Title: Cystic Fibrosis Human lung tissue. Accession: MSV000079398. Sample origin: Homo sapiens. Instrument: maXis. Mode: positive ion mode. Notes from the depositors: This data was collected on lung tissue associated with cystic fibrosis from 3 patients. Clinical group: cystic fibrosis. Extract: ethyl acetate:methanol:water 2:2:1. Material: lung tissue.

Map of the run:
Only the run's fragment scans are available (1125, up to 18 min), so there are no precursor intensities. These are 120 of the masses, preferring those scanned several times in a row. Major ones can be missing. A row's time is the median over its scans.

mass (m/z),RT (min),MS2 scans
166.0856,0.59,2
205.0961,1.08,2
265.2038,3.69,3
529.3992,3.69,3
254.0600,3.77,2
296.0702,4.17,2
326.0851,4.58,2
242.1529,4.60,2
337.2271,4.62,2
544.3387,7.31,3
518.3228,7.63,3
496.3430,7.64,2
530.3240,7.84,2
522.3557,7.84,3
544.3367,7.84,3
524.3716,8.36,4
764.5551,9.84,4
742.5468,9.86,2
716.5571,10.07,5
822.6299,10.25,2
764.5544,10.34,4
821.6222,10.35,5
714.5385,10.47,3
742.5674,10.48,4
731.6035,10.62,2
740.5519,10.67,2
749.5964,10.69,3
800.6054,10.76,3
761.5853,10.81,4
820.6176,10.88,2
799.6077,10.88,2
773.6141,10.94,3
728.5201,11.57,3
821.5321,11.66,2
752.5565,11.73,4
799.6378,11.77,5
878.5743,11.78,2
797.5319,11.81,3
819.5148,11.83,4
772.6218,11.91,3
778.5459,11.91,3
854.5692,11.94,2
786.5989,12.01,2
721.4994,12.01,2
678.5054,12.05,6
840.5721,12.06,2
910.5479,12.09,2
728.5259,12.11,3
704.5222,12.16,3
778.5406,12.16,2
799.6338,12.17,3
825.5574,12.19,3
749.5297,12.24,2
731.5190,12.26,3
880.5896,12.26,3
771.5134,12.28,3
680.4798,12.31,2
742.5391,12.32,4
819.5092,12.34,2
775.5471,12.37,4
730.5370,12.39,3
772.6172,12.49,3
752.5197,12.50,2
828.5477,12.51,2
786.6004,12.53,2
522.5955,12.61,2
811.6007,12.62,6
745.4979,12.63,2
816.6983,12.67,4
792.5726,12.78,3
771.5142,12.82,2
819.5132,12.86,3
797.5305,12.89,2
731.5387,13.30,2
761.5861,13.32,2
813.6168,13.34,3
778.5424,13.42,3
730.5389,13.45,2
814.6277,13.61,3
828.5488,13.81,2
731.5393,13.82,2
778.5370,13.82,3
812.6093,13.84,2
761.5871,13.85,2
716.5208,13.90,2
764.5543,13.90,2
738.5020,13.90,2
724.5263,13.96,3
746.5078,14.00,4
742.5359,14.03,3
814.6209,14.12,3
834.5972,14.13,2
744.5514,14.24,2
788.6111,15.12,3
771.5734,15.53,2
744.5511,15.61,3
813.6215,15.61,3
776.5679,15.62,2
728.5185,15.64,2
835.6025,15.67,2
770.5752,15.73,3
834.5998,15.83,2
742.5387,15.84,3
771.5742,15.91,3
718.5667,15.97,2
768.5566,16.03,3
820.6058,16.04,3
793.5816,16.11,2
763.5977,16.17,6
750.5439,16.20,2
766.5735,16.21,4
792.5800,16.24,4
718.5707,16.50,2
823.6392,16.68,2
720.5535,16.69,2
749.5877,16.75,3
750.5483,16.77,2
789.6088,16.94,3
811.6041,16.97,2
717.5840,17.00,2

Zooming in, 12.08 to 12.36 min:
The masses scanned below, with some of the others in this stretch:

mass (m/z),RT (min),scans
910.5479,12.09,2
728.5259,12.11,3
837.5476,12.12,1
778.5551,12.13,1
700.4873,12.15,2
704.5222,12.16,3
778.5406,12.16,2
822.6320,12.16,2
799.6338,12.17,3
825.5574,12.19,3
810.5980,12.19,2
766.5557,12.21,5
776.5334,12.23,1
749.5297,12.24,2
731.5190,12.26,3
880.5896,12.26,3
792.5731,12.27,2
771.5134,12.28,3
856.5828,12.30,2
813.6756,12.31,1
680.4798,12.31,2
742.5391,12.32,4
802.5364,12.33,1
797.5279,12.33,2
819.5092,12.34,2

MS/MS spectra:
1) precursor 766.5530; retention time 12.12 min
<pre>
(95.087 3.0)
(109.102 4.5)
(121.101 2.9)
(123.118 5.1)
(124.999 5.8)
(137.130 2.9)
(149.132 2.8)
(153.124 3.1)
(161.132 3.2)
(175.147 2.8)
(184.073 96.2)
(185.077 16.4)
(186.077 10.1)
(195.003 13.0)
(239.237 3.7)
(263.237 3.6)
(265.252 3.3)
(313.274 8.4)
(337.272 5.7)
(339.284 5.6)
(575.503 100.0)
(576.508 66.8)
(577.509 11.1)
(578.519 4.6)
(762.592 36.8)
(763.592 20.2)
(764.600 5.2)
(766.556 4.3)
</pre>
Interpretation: Best ion formula, uncertain: C40H81NO10P+. This scan alone may not settle the call. (p = 0.72).
Peak assignments:
  766.556: C40H81NO10P+ (precursor)
  576.508: C33H71NO4P+
  575.503: C37H67O4+
  337.272: C21H37O3+
  313.274: C19H37O3+
  123.118: C9H15+
  109.102: C8H13+

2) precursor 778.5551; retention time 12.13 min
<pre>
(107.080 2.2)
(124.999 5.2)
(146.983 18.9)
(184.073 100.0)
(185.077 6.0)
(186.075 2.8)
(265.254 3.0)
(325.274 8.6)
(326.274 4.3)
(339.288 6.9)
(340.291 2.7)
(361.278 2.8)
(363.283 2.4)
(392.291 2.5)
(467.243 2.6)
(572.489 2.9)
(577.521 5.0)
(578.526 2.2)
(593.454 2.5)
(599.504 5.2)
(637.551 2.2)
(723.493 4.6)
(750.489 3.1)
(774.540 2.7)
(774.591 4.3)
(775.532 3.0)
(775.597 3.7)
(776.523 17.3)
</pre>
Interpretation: A weak lead: PS 35:0, C41H80NO10P, [M+H]+. This scan alone may not settle the call. (p = 0.64).
Peak assignments:
  599.504: C39H67O4+
  577.521: C37H69O4+
  339.288: C21H39O3+
  325.274: C20H37O3+

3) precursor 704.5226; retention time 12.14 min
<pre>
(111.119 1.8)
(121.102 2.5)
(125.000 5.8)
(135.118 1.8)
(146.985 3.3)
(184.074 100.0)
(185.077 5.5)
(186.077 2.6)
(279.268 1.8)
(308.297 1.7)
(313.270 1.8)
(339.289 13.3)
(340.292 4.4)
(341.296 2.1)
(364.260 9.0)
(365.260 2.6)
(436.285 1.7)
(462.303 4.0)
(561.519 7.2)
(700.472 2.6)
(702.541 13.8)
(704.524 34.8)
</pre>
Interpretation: Ion C38H75NO8P+, likely [M+H]+ of C38H74NO8P; structure open. (p = 0.97). Likely class: Glycerophospholipids.
Peak assignments:
  704.524: C38H75NO8P+ (precursor)
  364.260: C18H39NO4P+
  339.289: C21H39O3+

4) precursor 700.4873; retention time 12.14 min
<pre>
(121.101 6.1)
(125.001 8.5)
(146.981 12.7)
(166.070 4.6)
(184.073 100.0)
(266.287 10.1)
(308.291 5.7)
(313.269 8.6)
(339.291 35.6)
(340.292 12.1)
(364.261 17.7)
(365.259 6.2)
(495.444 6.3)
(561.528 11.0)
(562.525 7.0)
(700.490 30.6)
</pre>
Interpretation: The ion is C36H72NNaO8P+. (p = 0.98). Likely class: Glycerophospholipids. This ion alone may not settle the call.
Peak assignments:
  700.490: C36H72NNaO8P+ (precursor)
  339.291: C21H39O3+
  308.291: C18H39NNaO+
  266.287: C18H36N+
  166.070: C5H12NO5+
  121.101: C9H13+

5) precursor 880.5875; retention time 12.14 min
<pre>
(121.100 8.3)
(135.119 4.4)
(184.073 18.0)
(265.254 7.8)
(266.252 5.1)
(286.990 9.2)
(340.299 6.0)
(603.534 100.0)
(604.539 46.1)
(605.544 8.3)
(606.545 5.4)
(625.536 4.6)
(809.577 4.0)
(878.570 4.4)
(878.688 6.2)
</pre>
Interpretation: The ion is C45H87NO13P+. (p = 0.92). Likely class: Glycerophospholipids.
Peak assignments:
  603.534: C39H71O4+
  340.299: C24H38N+
  265.254: C18H33O+
  121.100: C9H13+

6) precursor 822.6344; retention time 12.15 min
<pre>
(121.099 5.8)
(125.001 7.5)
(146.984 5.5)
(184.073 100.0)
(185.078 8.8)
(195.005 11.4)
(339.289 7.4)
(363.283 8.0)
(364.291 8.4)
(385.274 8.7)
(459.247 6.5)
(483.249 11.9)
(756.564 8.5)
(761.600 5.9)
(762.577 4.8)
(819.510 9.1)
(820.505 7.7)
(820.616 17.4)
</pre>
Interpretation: Ion C48H89NO7P+, likely [M+H]+ of C48H88NO7P; structure open. (p = 0.99). Likely class: Glycerophospholipids.
Peak assignments:
  762.577: C45H81NO6P+ (C3H8O lost)
  756.564: C46H79NO5P+
  483.249: C25H40O7P+
  459.247: C23H40O7P+
  339.289: C21H39O3+
  195.005: C5H8O6P+

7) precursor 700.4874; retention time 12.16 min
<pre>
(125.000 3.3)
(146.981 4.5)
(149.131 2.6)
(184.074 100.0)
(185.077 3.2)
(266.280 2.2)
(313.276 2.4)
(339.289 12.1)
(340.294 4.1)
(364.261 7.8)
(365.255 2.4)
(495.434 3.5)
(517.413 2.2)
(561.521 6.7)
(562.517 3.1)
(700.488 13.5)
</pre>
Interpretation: Ion C38H71NO8P+, likely [M+H]+ of C38H70NO8P; structure open. (p = 0.97). Likely class: Glycerophospholipids.
Peak assignments:
  700.488: C38H71NO8P+ (precursor)
  561.521: C37H69O3+
  339.289: C21H39O3+

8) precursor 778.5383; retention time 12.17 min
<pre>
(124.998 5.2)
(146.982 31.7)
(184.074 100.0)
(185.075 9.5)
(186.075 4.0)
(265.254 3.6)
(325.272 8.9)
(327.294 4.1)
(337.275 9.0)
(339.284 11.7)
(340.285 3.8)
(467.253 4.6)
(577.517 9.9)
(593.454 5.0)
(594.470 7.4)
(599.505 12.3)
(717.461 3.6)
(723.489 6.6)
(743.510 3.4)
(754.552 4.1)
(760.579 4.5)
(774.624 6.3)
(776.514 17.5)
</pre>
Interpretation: Ion C44H77NO8P+, likely [M+H]+ of C44H76NO8P; structure open. (p = 0.96). Likely class: Glycerophospholipids.
Peak assignments:
  599.505: C39H67O4+
  577.517: C37H69O4+
  337.275: C21H37O3+
  325.272: C20H37O3+

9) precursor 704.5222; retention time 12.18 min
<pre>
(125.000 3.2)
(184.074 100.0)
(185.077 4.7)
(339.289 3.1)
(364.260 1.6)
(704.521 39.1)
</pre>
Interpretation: Lipid: PC 30:1 (C38H74NO8P, [M+H]+). Only the total of carbons and double bonds is known.

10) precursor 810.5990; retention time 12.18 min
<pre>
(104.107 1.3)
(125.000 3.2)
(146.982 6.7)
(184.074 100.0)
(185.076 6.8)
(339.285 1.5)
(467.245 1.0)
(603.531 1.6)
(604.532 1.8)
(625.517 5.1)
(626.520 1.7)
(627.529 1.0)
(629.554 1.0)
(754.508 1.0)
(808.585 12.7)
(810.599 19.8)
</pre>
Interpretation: Ion C46H85NO8P+, likely [M+H]+ of C46H84NO8P; structure open. (p = 0.94) Likely class: Glycerophospholipids.

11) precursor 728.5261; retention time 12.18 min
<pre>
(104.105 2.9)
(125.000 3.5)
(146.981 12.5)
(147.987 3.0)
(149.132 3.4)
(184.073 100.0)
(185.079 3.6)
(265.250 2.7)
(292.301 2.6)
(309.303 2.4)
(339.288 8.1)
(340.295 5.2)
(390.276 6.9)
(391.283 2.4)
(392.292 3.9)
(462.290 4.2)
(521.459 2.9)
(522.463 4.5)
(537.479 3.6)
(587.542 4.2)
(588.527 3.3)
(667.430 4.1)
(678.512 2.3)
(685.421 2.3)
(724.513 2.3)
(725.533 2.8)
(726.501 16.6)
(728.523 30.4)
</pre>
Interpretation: Ion C40H75NO8P+, likely [M+H]+ of C40H74NO8P; structure open. (p = 0.81). Likely class: Glycerophospholipids. This scan alone may not settle the call.
Peak assignments:
  728.523: C40H75NO8P+ (precursor)
  587.542: C39H71O3+
  522.463: C29H65NO4P+
  390.276: C20H41NO4P+
  339.288: C21H39O3+

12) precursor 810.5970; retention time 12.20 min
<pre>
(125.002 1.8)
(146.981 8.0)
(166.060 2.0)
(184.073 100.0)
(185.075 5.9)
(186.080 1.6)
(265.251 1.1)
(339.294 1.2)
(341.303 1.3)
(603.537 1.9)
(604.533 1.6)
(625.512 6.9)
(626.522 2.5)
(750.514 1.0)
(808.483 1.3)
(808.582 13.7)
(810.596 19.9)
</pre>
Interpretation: Ion C46H85NO8P+, likely [M+H]+ of C46H84NO8P; structure open. (p = 0.94). Likely class: Glycerophospholipids.
Peak assignments:
  810.596: C46H85NO8P+ (precursor)
  625.512: C34H74O7P+

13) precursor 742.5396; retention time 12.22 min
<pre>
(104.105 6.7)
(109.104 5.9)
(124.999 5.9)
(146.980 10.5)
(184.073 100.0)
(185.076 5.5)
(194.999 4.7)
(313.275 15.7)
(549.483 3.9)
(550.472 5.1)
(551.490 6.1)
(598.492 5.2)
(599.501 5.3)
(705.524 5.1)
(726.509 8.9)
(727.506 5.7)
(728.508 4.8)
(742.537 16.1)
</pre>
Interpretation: Best ion formula, uncertain: C41H77NO8P+.
Peak assignments:
  742.537: C41H77NO8P+ (precursor)
  726.509: C40H73NO8P+ (CH4 lost)
  598.492: C35H69NO4P+
  313.275: C19H37O3+

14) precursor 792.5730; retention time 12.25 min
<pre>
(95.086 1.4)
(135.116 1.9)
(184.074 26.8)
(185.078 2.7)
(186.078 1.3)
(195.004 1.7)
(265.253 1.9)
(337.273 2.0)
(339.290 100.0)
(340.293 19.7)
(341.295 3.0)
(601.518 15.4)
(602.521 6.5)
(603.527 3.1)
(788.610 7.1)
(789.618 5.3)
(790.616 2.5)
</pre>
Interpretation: The ion is C42H83NO10P+. (p = 0.92). Likely class: Glycerophospholipids.
Peak assignments:
  601.518: C39H69O4+
  339.290: C21H39O3+

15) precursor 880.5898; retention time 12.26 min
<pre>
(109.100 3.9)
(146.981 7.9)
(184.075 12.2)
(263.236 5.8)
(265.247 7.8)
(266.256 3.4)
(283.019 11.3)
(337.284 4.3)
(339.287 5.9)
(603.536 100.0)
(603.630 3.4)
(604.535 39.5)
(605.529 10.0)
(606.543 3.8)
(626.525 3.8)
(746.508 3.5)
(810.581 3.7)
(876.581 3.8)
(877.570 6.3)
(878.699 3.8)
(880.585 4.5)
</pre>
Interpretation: Ion C45H87NO13P+, likely [M+NH4]+ of C45H83O13P; structure open. (p = 0.89). Likely class: Glycerophospholipids.
Peak assignments:
  880.585: C45H87NO13P+ (precursor)
  603.536: C39H71O4+
  339.287: C21H39O3+
  337.284: C18H42O3P+
  263.236: C18H31O+

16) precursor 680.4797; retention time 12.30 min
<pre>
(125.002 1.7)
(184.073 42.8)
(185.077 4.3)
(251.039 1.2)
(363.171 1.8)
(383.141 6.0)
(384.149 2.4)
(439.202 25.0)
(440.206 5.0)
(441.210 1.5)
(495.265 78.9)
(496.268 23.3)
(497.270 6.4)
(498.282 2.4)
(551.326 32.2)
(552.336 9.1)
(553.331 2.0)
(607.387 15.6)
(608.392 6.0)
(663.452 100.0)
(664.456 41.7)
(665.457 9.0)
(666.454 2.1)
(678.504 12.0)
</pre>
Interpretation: The ion is C42H67NO4P+. (p = 0.94). Likely class: Organic phosphoric acids and derivatives.
Peak assignments:
  663.452: C42H64O4P+ (NH3 lost)
  607.387: C38H56O4P+ (C4H11N lost)
  551.326: C34H48O4P+
  495.265: C30H40O4P+
  439.202: C26H32O4P+
  383.141: C22H24O4P+

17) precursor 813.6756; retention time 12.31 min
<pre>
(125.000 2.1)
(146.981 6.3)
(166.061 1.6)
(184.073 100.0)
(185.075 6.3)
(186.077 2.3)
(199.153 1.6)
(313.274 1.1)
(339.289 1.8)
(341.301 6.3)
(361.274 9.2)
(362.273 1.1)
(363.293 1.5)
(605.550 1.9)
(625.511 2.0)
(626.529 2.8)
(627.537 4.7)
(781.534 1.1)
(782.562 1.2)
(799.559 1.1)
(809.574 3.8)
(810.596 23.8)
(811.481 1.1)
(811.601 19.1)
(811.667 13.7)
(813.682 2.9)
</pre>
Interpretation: Probably SM 42:2;O2, C47H93N2O6P, as [M+H]+. (p = 0.86).
Peak assignments:
  813.682: C47H94N2O6P+ (precursor)
  361.274: C23H37O3+

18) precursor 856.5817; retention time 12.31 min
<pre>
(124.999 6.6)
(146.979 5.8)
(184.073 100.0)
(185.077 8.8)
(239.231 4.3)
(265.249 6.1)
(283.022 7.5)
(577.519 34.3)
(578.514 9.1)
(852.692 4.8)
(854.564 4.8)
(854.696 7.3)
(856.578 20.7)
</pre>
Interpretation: Ion C50H83NO8P+, likely [M+H]+ of C50H82NO8P; structure open. (p = 0.96). Likely class: Glycerophospholipids.
Peak assignments:
  856.578: C50H83NO8P+ (precursor)
  578.514: C36H68NO4+
  577.519: C37H69O4+

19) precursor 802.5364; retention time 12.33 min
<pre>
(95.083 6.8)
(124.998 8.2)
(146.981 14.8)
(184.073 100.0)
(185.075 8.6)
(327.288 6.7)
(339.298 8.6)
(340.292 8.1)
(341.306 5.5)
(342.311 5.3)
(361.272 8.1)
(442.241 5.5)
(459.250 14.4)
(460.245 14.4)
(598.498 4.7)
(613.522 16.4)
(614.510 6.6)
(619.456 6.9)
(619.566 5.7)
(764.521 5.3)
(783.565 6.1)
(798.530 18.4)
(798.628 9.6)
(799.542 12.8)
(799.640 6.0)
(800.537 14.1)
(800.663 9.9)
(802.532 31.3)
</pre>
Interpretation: The ion is C44H78NNaO8P+. (p = 0.98). Likely class: Glycerophospholipids. This ion alone may not settle the call.
Peak assignments:
  802.532: C44H78NNaO8P+ (precursor)
  342.311: C22H41NNa+
  341.306: C21H41O3+
  327.288: C20H39O3+

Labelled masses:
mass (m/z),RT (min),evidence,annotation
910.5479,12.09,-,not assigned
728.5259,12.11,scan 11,probably C40H74NO8P [M+H]+
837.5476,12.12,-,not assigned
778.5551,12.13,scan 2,"tentatively PS 35:0, C41H80NO10P [M+H]+"
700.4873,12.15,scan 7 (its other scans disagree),probably C38H70NO8P [M+H]+
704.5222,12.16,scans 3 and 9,"PC 30:1, C38H74NO8P [M+H]+"
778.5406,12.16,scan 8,probably C44H76NO8P [M+H]+
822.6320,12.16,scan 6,probably C48H88NO7P [M+H]+
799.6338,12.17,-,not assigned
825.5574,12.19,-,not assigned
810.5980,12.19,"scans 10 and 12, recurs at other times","probably C46H84NO8P [M+H]+ (perhaps background, or a peak's tail)"
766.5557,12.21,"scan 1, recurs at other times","tentatively C40H81NO10P+ (perhaps background, or a peak's tail)"
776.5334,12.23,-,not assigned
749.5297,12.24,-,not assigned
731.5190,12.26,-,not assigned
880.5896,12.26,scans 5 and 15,probably C45H83O13P [M+NH4]+
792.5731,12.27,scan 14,C42H83NO10P+
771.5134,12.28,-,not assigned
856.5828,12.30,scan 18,probably C50H82NO8P [M+H]+
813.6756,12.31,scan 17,"likely SM 42:2;O2, C47H93N2O6P [M+H]+"
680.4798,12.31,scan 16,C42H67NO4P+
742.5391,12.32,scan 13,tentatively C41H77NO8P+
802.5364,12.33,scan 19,probably C44H78NNaO8P+
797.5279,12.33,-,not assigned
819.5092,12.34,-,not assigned